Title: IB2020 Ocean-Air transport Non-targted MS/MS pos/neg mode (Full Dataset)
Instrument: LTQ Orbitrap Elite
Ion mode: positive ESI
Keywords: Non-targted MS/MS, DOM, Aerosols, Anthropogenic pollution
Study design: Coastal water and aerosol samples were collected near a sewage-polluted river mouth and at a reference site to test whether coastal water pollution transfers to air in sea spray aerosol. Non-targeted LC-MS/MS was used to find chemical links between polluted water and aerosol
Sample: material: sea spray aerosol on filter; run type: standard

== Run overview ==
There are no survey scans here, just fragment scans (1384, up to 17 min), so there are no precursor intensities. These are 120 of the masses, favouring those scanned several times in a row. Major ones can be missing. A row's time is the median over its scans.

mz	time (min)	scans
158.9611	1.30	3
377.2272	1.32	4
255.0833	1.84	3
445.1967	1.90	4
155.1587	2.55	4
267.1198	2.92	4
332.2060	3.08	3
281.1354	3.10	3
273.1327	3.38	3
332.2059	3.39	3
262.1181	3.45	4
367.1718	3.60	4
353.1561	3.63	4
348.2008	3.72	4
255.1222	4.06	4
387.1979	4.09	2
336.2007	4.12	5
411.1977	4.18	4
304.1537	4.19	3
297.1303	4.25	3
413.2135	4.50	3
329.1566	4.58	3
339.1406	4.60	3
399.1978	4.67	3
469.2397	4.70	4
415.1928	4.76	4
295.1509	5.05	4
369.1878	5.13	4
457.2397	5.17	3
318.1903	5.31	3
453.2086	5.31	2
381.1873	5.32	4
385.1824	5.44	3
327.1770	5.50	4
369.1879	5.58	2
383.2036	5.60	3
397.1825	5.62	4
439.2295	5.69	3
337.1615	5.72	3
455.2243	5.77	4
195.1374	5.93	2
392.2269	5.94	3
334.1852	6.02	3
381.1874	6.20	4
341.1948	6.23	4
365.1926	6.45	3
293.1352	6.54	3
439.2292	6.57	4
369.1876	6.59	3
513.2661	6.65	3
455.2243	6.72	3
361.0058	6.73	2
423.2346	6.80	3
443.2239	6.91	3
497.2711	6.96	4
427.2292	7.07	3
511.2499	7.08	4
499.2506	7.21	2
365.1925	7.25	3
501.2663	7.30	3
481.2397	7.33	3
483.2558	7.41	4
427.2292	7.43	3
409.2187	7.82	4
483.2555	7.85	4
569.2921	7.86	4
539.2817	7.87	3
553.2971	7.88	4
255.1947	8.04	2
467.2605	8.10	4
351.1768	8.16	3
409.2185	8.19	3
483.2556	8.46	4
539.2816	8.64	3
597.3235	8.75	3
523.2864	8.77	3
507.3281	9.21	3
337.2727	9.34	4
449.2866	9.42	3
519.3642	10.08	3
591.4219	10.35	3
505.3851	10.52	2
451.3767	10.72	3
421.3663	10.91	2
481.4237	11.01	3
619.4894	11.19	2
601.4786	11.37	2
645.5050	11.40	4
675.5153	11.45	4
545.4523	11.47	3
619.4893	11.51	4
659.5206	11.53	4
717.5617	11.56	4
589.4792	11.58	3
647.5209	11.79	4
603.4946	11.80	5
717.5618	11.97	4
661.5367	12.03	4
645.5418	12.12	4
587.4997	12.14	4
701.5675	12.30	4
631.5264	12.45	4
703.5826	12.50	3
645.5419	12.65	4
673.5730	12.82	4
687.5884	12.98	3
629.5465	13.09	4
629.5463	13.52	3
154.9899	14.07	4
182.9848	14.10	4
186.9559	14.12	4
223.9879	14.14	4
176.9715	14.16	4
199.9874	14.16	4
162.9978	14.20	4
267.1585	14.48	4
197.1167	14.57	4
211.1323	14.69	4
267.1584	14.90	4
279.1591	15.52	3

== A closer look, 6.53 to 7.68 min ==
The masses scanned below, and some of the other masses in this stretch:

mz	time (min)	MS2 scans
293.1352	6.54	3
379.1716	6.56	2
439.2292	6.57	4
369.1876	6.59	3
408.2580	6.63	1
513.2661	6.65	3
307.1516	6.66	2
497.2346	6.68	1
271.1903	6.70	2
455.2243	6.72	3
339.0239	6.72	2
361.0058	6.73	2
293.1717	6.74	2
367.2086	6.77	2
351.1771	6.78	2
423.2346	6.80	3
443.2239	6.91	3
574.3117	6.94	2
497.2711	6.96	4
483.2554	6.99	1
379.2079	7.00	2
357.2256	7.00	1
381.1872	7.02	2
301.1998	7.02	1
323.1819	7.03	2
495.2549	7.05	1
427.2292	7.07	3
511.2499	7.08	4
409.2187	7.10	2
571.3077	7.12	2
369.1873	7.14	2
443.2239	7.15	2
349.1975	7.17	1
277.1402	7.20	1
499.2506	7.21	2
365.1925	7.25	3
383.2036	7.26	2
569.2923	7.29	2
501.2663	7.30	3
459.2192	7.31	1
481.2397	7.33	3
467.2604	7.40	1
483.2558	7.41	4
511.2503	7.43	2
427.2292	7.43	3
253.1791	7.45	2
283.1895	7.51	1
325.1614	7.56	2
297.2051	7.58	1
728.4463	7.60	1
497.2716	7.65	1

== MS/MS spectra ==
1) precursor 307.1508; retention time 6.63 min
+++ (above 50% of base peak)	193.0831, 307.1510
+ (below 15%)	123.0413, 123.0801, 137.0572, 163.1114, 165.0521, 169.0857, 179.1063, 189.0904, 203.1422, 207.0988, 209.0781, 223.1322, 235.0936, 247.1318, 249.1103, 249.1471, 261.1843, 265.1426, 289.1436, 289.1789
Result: Ion C15H24NaO5+, likely [M+Na]+ of C15H24O5; structure open. Estimated probability 0.98.
Annotated peaks: 137.0572: C6H10NaO2+ | 165.0521: C7H10NaO3+ | 179.1063: C11H15O2+ | 193.0831: C9H14NaO3+ | 207.0988: C10H16NaO3+ | 235.0936: C11H16NaO4+ (loss of C4H8O) | 307.1510: precursor

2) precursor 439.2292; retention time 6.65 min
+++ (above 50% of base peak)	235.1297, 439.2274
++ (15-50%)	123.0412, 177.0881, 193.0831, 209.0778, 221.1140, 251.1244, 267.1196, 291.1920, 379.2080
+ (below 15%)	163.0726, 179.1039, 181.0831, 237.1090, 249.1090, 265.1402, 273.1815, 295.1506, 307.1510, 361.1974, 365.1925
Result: Ion C21H36NaO8+, likely [M+Na]+ of C21H36O8; structure open. Estimated probability 0.95.
Annotated peaks: 163.0726: C8H12NaO2+ | 177.0881: C9H14NaO2+ | 179.1039: C9H16NaO2+ | 181.0831: C8H14NaO3+ | 193.0831: C9H14NaO3+ | 209.0778: C9H14NaO4+ | 221.1140: C11H18NaO3+ | 235.1297: C12H20NaO3+ | 237.1090: C11H18NaO4+ | 249.1090: C12H18NaO4+ | 251.1244: C12H20NaO4+ | 265.1402: C13H22NaO4+ | 267.1196: C12H20NaO5+ | 273.1815: C16H26NaO2+ | 291.1920: C16H28NaO3+ | 295.1506: C14H24NaO5+ | 307.1510: C15H24NaO5+ | 379.2080: C19H32NaO6+ (loss of C2H4O2) | 439.2274: precursor

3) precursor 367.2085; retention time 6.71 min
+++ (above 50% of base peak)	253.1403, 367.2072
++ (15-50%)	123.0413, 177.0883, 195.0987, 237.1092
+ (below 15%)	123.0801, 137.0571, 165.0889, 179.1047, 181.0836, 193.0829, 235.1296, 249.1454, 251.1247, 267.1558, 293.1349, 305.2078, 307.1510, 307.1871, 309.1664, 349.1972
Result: Best ion formula, uncertain: C18H32NaO6+. Estimated probability 0.79.
Annotated peaks: 137.0571: C6H10NaO2+ | 165.0889: C8H14NaO2+ | 177.0883: C9H14NaO2+ | 181.0836: C8H14NaO3+ | 193.0829: C9H14NaO3+ | 195.0987: C9H16NaO3+ | 235.1296: C12H20NaO3+ | 237.1092: C11H18NaO4+ | 249.1454: C13H22NaO3+ | 251.1247: C12H20NaO4+ | 253.1403: C12H22NaO4+ | 267.1558: C13H24NaO4+ | 293.1349: C14H22NaO5+ (loss of C4H10O) | 305.2078: C17H30NaO3+ (loss of CH2O3) | 307.1510: C15H24NaO5+ (loss of C3H8O) | 307.1871: C16H28NaO4+ (loss of C2H4O2) | 349.1972: C18H30NaO5+ (loss of H2O) | 367.2072: precursor

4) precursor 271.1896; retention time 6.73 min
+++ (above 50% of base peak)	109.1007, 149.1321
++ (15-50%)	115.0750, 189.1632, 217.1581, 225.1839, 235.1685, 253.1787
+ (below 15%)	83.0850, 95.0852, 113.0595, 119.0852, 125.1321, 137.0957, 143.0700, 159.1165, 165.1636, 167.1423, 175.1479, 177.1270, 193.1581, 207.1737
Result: Ion C15H27O4+, likely [M+H]+ of C15H26O4; structure open. Estimated probability 0.91.
Annotated peaks: 83.0850: C6H11+ | 95.0852: C7H11+ | 109.1007: C8H13+ | 113.0595: C6H9O2+ | 115.0750: C6H11O2+ | 119.0852: C9H11+ | 125.1321: C9H17+ | 137.0957: C9H13O+ | 143.0700: C7H11O3+ | 149.1321: C11H17+ | 159.1165: C12H15+ | 165.1636: C12H21+ | 167.1423: C11H19O+ | 175.1479: C13H19+ | 177.1270: C12H17O+ | 189.1632: C14H21+ | 193.1581: C13H21O+ (loss of C2H6O3) | 207.1737: C14H23O+ (loss of CH2O2 + H2O) | 217.1581: C15H21O+ (loss of 3 H2O) | 225.1839: C14H25O2+ (loss of CH2O2) | 235.1685: C15H23O2+ (loss of 2 H2O) | 253.1787: C15H25O3+ (loss of H2O)

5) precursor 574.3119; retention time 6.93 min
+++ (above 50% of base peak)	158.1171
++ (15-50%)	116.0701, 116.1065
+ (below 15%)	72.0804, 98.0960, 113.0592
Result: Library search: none. Formula candidates: C28H49NO9P+ 0.28. Fragments with one fitting formula: 116.0701 C5H10NO2+, 98.0960 C6H12N+, 72.0804 C4H10N+.

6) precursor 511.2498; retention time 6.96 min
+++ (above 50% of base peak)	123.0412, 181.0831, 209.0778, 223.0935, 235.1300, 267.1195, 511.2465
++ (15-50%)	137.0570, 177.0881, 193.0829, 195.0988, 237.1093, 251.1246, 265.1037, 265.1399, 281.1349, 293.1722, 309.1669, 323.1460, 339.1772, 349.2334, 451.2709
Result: Best ion formula, uncertain: C22H35N6O8+. The call may need more than this one scan. Estimated probability 0.66.
Annotated peaks: 177.0881: C7H9N6+ | 181.0831: C6H9N6O+ | 193.0829: C7H9N6O+ | 195.0988: C7H11N6O+ | 209.0778: C7H9N6O2+ | 223.0935: C8H11N6O2+ | 235.1300: C10H15N6O+ | 237.1093: C9H13N6O2+ | 511.2465: precursor

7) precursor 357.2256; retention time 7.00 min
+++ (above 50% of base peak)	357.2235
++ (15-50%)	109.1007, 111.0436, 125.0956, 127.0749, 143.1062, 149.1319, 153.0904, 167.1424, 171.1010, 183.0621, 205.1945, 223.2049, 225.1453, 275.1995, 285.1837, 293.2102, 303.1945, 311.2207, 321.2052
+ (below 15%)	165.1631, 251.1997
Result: Best ion formula, uncertain: C19H33O6+. Estimated probability 0.84.
Annotated peaks: 109.1007: C8H13+ | 111.0436: C6H7O2+ | 125.0956: C8H13O+ | 127.0749: C7H11O2+ | 143.1062: C8H15O2+ | 149.1319: C11H17+ | 153.0904: C9H13O2+ | 165.1631: C12H21+ | 167.1424: C11H19O+ | 171.1010: C9H15O3+ | 205.1945: C15H25+ | 223.2049: C15H27O+ | 251.1997: C16H27O2+ | 275.1995: C18H27O2+ | 285.1837: C19H25O2+ | 293.2102: C18H29O3+ (loss of CH2O2 + H2O) | 303.1945: C19H27O3+ (loss of 3 H2O) | 311.2207: C18H31O4+ (loss of CH2O2) | 321.2052: C19H29O4+ (loss of 2 H2O) | 357.2235: precursor

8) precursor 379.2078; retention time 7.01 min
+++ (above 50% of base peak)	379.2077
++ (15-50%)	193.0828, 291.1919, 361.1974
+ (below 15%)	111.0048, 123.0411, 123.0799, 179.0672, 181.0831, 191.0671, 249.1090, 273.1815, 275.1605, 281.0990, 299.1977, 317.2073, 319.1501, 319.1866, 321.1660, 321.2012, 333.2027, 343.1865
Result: Ion C19H32NaO6+, likely [M+Na]+ of C19H32O6; structure open. Estimated probability 0.94.
Annotated peaks: 111.0048: C3H4NaO3+ | 179.0672: C8H12NaO3+ | 181.0831: C8H14NaO3+ | 191.0671: C9H12NaO3+ | 193.0828: C9H14NaO3+ | 249.1090: C12H18NaO4+ | 273.1815: C16H26NaO2+ | 275.1605: C15H24NaO3+ | 281.0990: C12H18NaO6+ (loss of C7H14) | 291.1919: C16H28NaO3+ (loss of C3H4O3) | 299.1977: C18H28NaO2+ (loss of CH4O4) | 317.2073: C18H30NaO3+ (loss of CH2O3) | 319.1501: C16H24NaO5+ (loss of C3H8O) | 319.1866: C17H28NaO4+ (loss of C2H4O2) | 321.1660: C16H26NaO5+ (loss of C3H6O) | 321.2012: C17H30NaO4+ (loss of C2H2O2) | 333.2027: C18H30NaO4+ (loss of CH2O2) | 361.1974: C19H30NaO5+ (loss of H2O) | 379.2077: precursor
Structure candidates for C19H32O6 [M+Na]+, most likely first: CC1CCCC2(C)OC2CCOC(=O)CC(O)C(C)C(=O)C(C)C1O 0.14 | CC1CCCC2OC2CCOC(=O)CC(O)C(C)(C)C(=O)C(C)C1O 0.09 | Octalactin A, CC(C)C(O)CC1OC1(C)C(=O)C(C)C1CCC(C)C(O)CC(=O)O1 0.08 | CCC1OC(=O)CC(O)C(C)C(O)C(C)CC(C)C(=O)C=CC1(C)O (in silico) 0.03 | something else 0.66

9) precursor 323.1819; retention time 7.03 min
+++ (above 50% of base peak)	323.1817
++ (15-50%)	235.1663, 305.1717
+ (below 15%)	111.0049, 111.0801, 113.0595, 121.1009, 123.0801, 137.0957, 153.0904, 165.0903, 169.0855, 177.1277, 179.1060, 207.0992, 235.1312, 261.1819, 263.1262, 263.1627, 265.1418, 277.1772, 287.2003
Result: Ion C16H28NaO5+, likely [M+Na]+ of C16H28O5; structure open. Estimated probability 0.93.
Annotated peaks: 111.0049: C3H4NaO3+ | 113.0595: C6H9O2+ | 137.0957: C9H13O+ | 179.1060: C11H15O2+ | 235.1663: C13H24NaO2+ (loss of C3H4O3) | 261.1819: C15H26NaO2+ (loss of CH2O3) | 277.1772: C15H26NaO3+ (loss of CH2O2) | 305.1717: C16H26NaO4+ (loss of H2O) | 323.1817: precursor

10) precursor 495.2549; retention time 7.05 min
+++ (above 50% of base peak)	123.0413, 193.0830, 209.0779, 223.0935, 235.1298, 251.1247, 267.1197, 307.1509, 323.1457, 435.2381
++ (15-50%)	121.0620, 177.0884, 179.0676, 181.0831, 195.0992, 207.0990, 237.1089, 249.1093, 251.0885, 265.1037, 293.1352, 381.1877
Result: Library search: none. Formula candidates: C24H40NaO9+ 0.15.

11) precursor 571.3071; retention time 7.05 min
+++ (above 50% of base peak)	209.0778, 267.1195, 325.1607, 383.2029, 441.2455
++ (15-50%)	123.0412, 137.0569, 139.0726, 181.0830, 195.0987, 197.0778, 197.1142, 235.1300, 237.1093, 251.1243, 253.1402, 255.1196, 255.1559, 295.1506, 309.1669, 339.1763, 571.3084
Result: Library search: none. Formula candidates: C27H48NaO11+ 0.13.

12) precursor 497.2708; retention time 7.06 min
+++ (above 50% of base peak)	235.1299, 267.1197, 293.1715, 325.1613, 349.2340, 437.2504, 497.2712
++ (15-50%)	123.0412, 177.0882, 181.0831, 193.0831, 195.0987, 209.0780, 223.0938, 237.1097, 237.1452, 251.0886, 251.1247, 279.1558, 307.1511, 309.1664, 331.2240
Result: Ion C24H42NaO9+, likely [M+Na]+ of C24H42O9; structure open. Estimated probability 0.96.
Annotated peaks: 177.0882: C9H14NaO2+ | 181.0831: C8H14NaO3+ | 193.0831: C9H14NaO3+ | 195.0987: C9H16NaO3+ | 209.0780: C9H14NaO4+ | 223.0938: C10H16NaO4+ | 235.1299: C12H20NaO3+ | 237.1452: C12H22NaO3+ | 251.0886: C11H16NaO5+ | 251.1247: C12H20NaO4+ | 267.1197: C12H20NaO5+ | 279.1558: C14H24NaO4+ | 293.1715: C15H26NaO4+ | 307.1511: C15H24NaO5+ | 437.2504: C22H38NaO7+ (loss of C2H4O2) | 497.2712: precursor

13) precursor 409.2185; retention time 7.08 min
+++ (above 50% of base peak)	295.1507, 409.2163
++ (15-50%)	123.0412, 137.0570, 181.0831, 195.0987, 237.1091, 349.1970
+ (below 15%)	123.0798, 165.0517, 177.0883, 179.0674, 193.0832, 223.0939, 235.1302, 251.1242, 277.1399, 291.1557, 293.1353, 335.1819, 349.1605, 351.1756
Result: Ion C20H34NaO7+, likely [M+Na]+ of C20H34O7; structure open. Estimated probability 0.94.
Annotated peaks: 137.0570: C6H10NaO2+ | 165.0517: C7H10NaO3+ | 177.0883: C9H14NaO2+ | 179.0674: C8H12NaO3+ | 181.0831: C8H14NaO3+ | 193.0832: C9H14NaO3+ | 195.0987: C9H16NaO3+ | 223.0939: C10H16NaO4+ | 235.1302: C12H20NaO3+ | 237.1091: C11H18NaO4+ | 251.1242: C12H20NaO4+ | 277.1399: C14H22NaO4+ | 291.1557: C15H24NaO4+ | 293.1353: C14H22NaO5+ | 295.1507: C14H24NaO5+ | 349.1605: C17H26NaO6+ (loss of C3H8O) | 349.1970: C18H30NaO5+ (loss of C2H4O2) | 351.1756: C17H28NaO6+ (loss of C3H6O) | 409.2163: precursor

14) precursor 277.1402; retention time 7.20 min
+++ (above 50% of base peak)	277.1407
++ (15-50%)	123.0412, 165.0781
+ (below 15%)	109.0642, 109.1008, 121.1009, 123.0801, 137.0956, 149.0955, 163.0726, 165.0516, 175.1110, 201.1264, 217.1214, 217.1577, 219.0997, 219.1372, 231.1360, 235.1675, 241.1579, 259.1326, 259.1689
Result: Ion C14H22NaO4+, likely [M+Na]+ of C14H22O4; structure open. Estimated probability 0.77.
Annotated peaks: 109.0642: C7H9O+ | 109.1008: C8H13+ | 121.1009: C9H13+ | 137.0956: C9H13O+ | 149.0955: C10H13O+ | 163.0726: C8H12NaO2+ | 165.0516: C7H10NaO3+ | 175.1110: C12H15O+ | 201.1264: C14H17O+ | 217.1214: C14H17O2+ | 219.1372: C14H19O2+ | 231.1360: C13H20NaO2+ (loss of CH2O2) | 277.1407: precursor

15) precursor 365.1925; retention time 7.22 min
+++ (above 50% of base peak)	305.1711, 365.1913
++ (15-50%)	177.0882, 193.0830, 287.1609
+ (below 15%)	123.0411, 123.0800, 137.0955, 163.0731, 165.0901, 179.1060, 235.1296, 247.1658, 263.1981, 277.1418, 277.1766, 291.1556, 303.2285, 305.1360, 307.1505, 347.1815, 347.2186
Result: Ion C18H30NaO6+, likely [M+Na]+ of C18H30O6; structure open. Estimated probability 0.95.
Annotated peaks: 137.0955: C9H13O+ | 165.0901: C10H13O2+ | 177.0882: C9H14NaO2+ | 179.1060: C11H15O2+ | 193.0830: C9H14NaO3+ | 235.1296: C12H20NaO3+ | 247.1658: C14H24NaO2+ | 277.1766: C15H26NaO3+ (loss of C3H4O3) | 287.1609: C16H24NaO3+ (loss of C2H6O3) | 291.1556: C15H24NaO4+ (loss of C3H6O2) | 305.1360: C15H22NaO5+ (loss of C3H8O) | 305.1711: C16H26NaO4+ (loss of C2H4O2) | 307.1505: C15H24NaO5+ (loss of C3H6O) | 347.1815: C18H28NaO5+ (loss of H2O) | 365.1913: precursor

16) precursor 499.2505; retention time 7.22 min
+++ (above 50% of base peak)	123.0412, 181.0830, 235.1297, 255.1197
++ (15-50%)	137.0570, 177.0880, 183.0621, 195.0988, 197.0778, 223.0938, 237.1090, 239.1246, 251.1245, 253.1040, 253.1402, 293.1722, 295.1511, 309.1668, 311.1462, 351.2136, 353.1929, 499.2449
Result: Best ion formula, uncertain: C23H40NaO10+. This ion alone may not settle the call. Estimated probability 0.67.
Annotated peaks: 137.0570: C6H10NaO2+ | 177.0880: C9H14NaO2+ | 181.0830: C8H14NaO3+ | 183.0621: C7H12NaO4+ | 195.0988: C9H16NaO3+ | 197.0778: C8H14NaO4+ | 223.0938: C10H16NaO4+ | 235.1297: C12H20NaO3+ | 237.1090: C11H18NaO4+ | 239.1246: C11H20NaO4+ | 251.1245: C12H20NaO4+ | 253.1040: C11H18NaO5+ | 253.1402: C12H22NaO4+ | 255.1197: C11H20NaO5+ | 353.1929: C17H30NaO6+ | 499.2449: precursor

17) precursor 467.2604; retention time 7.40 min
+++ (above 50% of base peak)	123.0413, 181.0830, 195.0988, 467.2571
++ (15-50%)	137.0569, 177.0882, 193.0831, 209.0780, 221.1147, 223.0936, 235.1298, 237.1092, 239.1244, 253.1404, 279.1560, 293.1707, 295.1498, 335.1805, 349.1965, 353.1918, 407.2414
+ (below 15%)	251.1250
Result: Ion C23H40NaO8+, likely [M+Na]+ of C23H40O8; structure open. Estimated probability 0.76.
Annotated peaks: 137.0569: C6H10NaO2+ | 177.0882: C9H14NaO2+ | 181.0830: C8H14NaO3+ | 193.0831: C9H14NaO3+ | 195.0988: C9H16NaO3+ | 209.0780: C9H14NaO4+ | 221.1147: C11H18NaO3+ | 223.0936: C10H16NaO4+ | 235.1298: C12H20NaO3+ | 237.1092: C11H18NaO4+ | 239.1244: C11H20NaO4+ | 251.1250: C12H20NaO4+ | 253.1404: C12H22NaO4+ | 293.1707: C15H26NaO4+ | 295.1498: C14H24NaO5+ | 335.1805: C17H28NaO5+ | 349.1965: C18H30NaO5+ | 353.1918: C17H30NaO6+ | 467.2571: precursor

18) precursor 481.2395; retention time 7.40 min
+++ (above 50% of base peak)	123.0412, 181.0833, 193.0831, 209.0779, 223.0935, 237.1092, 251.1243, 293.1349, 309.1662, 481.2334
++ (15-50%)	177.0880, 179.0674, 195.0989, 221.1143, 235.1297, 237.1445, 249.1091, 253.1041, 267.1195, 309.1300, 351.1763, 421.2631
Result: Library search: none. Formula candidates: C23H38NaO9+ 0.17.

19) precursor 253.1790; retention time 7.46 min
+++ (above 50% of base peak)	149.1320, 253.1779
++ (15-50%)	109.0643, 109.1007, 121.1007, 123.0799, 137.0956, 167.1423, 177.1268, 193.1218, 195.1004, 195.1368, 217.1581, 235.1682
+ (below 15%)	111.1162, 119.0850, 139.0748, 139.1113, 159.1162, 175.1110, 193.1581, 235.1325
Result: The ion is C15H25O3+. Estimated probability 1.00.
Annotated peaks: 109.0643: C7H9O+ | 109.1007: C8H13+ | 111.1162: C8H15+ | 119.0850: C9H11+ | 121.1007: C9H13+ | 137.0956: C9H13O+ | 139.0748: C8H11O2+ | 139.1113: C9H15O+ | 149.1320: C11H17+ | 159.1162: C12H15+ | 167.1423: C11H19O+ (loss of C4H6O2) | 175.1110: C12H15O+ | 177.1268: C12H17O+ (loss of C3H8O2) | 193.1218: C12H17O2+ (loss of C3H8O) | 193.1581: C13H21O+ (loss of C2H4O2) | 195.1004: C11H15O3+ (loss of C4H10) | 195.1368: C12H19O2+ (loss of C3H6O) | 217.1581: C15H21O+ (loss of 2 H2O) | 235.1682: C15H23O2+ (loss of H2O) | 253.1779: precursor

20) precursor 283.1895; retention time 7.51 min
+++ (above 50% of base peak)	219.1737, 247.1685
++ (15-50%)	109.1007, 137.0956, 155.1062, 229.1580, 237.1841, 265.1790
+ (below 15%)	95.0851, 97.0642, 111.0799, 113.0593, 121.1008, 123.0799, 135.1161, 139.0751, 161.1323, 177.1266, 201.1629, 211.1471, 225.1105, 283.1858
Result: The ion is C16H27O4+. Estimated probability 0.99.
Annotated peaks: 97.0642: C6H9O+ | 109.1007: C8H13+ | 111.0799: C7H11O+ | 137.0956: C9H13O+ | 155.1062: C9H15O2+ | 219.1737: C15H23O+ (loss of CH2O2 + H2O) | 229.1580: C16H21O+ (loss of 3 H2O) | 237.1841: C15H25O2+ (loss of CH2O2) | 247.1685: C16H23O2+ (loss of 2 H2O) | 265.1790: C16H25O3+ (loss of H2O)

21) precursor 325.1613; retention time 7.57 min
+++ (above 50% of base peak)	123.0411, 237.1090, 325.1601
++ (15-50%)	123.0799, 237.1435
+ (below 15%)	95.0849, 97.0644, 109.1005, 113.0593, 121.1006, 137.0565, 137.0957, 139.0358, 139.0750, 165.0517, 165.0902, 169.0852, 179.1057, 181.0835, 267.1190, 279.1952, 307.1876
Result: Ion C15H26NaO6+, likely [M+Na]+ of C15H26O6; structure open. Estimated probability 0.92.
Annotated peaks: 95.0849: C7H11+ | 97.0644: C6H9O+ | 109.1005: C8H13+ | 113.0593: C6H9O2+ | 121.1006: C9H13+ | 137.0565: C6H10NaO2+ | 137.0957: C9H13O+ | 139.0358: C5H8NaO3+ | 139.0750: C8H11O2+ | 165.0517: C7H10NaO3+ | 165.0902: C10H13O2+ | 169.0852: C9H13O3+ | 179.1057: C11H15O2+ | 181.0835: C8H14NaO3+ | 237.1090: C11H18NaO4+ (loss of C4H8O2) | 267.1190: C12H20NaO5+ (loss of C3H6O) | 325.1601: precursor

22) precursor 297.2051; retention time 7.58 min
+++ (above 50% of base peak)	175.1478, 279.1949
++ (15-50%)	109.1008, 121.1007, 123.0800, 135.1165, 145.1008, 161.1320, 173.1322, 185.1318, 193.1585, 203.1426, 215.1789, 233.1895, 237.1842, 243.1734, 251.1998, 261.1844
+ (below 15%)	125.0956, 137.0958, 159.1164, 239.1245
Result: The ion is C17H29O4+. Estimated probability 0.97.
Annotated peaks: 109.1008: C8H13+ | 121.1007: C9H13+ | 125.0956: C8H13O+ | 135.1165: C10H15+ | 137.0958: C9H13O+ | 145.1008: C11H13+ | 159.1164: C12H15+ | 161.1320: C12H17+ | 175.1478: C13H19+ | 185.1318: C14H17+ | 193.1585: C13H21O+ | 203.1426: C14H19O+ | 215.1789: C16H23+ | 233.1895: C16H25O+ (loss of CH2O2 + H2O) | 237.1842: C15H25O2+ (loss of C2H4O2) | 243.1734: C17H23O+ (loss of 3 H2O) | 251.1998: C16H27O2+ (loss of CH2O2) | 261.1844: C17H25O2+ (loss of 2 H2O) | 279.1949: C17H27O3+ (loss of H2O)

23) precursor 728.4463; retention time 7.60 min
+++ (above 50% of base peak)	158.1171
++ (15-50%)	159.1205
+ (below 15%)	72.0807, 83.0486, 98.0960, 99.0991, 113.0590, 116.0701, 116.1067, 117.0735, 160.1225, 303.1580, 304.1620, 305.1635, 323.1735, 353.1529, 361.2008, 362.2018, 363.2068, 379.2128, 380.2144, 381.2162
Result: Best ion formula, uncertain: C40H62N3O9+. Estimated probability 0.57.
Annotated peaks: 83.0486: C5H7O+ | 98.0960: C6H12N+ | 113.0590: C6H9O2+ | 116.0701: C5H10NO2+ | 116.1067: C6H14NO+ | 158.1171: C8H16NO2+ | 303.1580: C18H23O4+ | 305.1635: C20H21N2O+ | 361.2008: C21H29O5+ | 381.2162: C23H29N2O3+
Structure candidates for C40H61N3O9 [M+H]+, most likely first: CCC1OC(=O)C(C)=CC(C)C(OC2OC(C)CC(N(C)C)C2O)C(C)(OC)CC(C)C(=O)C(C)C2N(NCC=Cc3ccccc3)C(=O)OC12C 0.38 | something else 0.62

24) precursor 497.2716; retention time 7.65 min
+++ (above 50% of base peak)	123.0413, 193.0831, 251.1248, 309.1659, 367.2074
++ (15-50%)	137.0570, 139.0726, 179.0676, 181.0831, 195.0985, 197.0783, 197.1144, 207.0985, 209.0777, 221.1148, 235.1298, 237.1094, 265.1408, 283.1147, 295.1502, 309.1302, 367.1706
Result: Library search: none. Formula candidates: C24H42NaO9+ 0.15.

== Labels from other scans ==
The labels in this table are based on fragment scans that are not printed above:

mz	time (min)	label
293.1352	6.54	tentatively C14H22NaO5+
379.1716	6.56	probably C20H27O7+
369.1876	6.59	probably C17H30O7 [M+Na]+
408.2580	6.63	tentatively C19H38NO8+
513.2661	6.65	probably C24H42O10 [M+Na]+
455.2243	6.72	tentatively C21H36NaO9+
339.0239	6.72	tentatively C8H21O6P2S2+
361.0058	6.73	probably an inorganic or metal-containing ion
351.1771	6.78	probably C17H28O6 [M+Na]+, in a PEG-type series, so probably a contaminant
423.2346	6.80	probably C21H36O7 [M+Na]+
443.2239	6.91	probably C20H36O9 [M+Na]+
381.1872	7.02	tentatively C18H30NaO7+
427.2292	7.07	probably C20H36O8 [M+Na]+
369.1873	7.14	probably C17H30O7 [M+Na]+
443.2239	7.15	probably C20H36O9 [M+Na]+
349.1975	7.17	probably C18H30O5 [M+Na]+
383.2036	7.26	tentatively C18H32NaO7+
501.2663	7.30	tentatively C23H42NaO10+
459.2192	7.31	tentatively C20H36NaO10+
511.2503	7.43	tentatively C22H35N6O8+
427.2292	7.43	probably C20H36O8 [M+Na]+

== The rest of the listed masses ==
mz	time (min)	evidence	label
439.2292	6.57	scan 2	probably C21H36O8 [M+Na]+, in a PEG-type series, so probably a contaminant
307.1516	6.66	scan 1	probably C15H24O5 [M+Na]+, in a PEG-type series, so probably a contaminant
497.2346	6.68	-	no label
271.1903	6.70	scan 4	probably C15H26O4 [M+H]+
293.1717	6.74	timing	probably [M+Na]+ of the molecule that gives 271.1903 (C15H26O4)
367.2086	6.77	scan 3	tentatively C18H32NaO6+
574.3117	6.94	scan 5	no label
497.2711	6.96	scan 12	probably C24H42O9 [M+Na]+
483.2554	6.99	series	probably a PEG-type polymer or detergent, in a series 44.026 Da apart in neutral mass
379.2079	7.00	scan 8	probably C19H32O6 [M+Na]+
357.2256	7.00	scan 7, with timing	probably [M+H]+ of the molecule that gives 379.2079 (C19H32O6)
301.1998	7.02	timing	probably [M+H]+ of the molecule that gives 323.1819 (C16H28O5)
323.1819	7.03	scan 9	probably C16H28O5 [M+Na]+
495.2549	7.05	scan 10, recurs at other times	no label (perhaps background, or a peak's tail)
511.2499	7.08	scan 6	tentatively C22H35N6O8+
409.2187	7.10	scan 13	probably C20H34O7 [M+Na]+
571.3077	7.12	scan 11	no label
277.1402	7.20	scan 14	probably C14H22O4 [M+Na]+
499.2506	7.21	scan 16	tentatively C23H40NaO10+
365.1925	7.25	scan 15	probably C18H30O6 [M+Na]+
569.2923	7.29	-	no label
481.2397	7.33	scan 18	no label
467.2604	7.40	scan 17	probably C23H40O8 [M+Na]+
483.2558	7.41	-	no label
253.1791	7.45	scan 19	C15H25O3+
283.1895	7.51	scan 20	C16H27O4+
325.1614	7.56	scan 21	probably C15H26O6 [M+Na]+
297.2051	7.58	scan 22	C17H29O4+
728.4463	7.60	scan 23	tentatively C40H62N3O9+
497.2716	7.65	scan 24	no label

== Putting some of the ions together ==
- At 6.70 min, 2 masses probably come from one molecule, C15H26O4: 271.1903 [M+H]+ and 293.1717 [M+Na]+.
- At 7.00 min, 2 masses probably come from one molecule, C19H32O6: 379.2079 [M+Na]+ and 357.2256 [M+H]+.
- At 7.03 min, 2 masses probably come from one molecule, C16H28O5: 323.1819 [M+Na]+ and 301.1998 [M+H]+.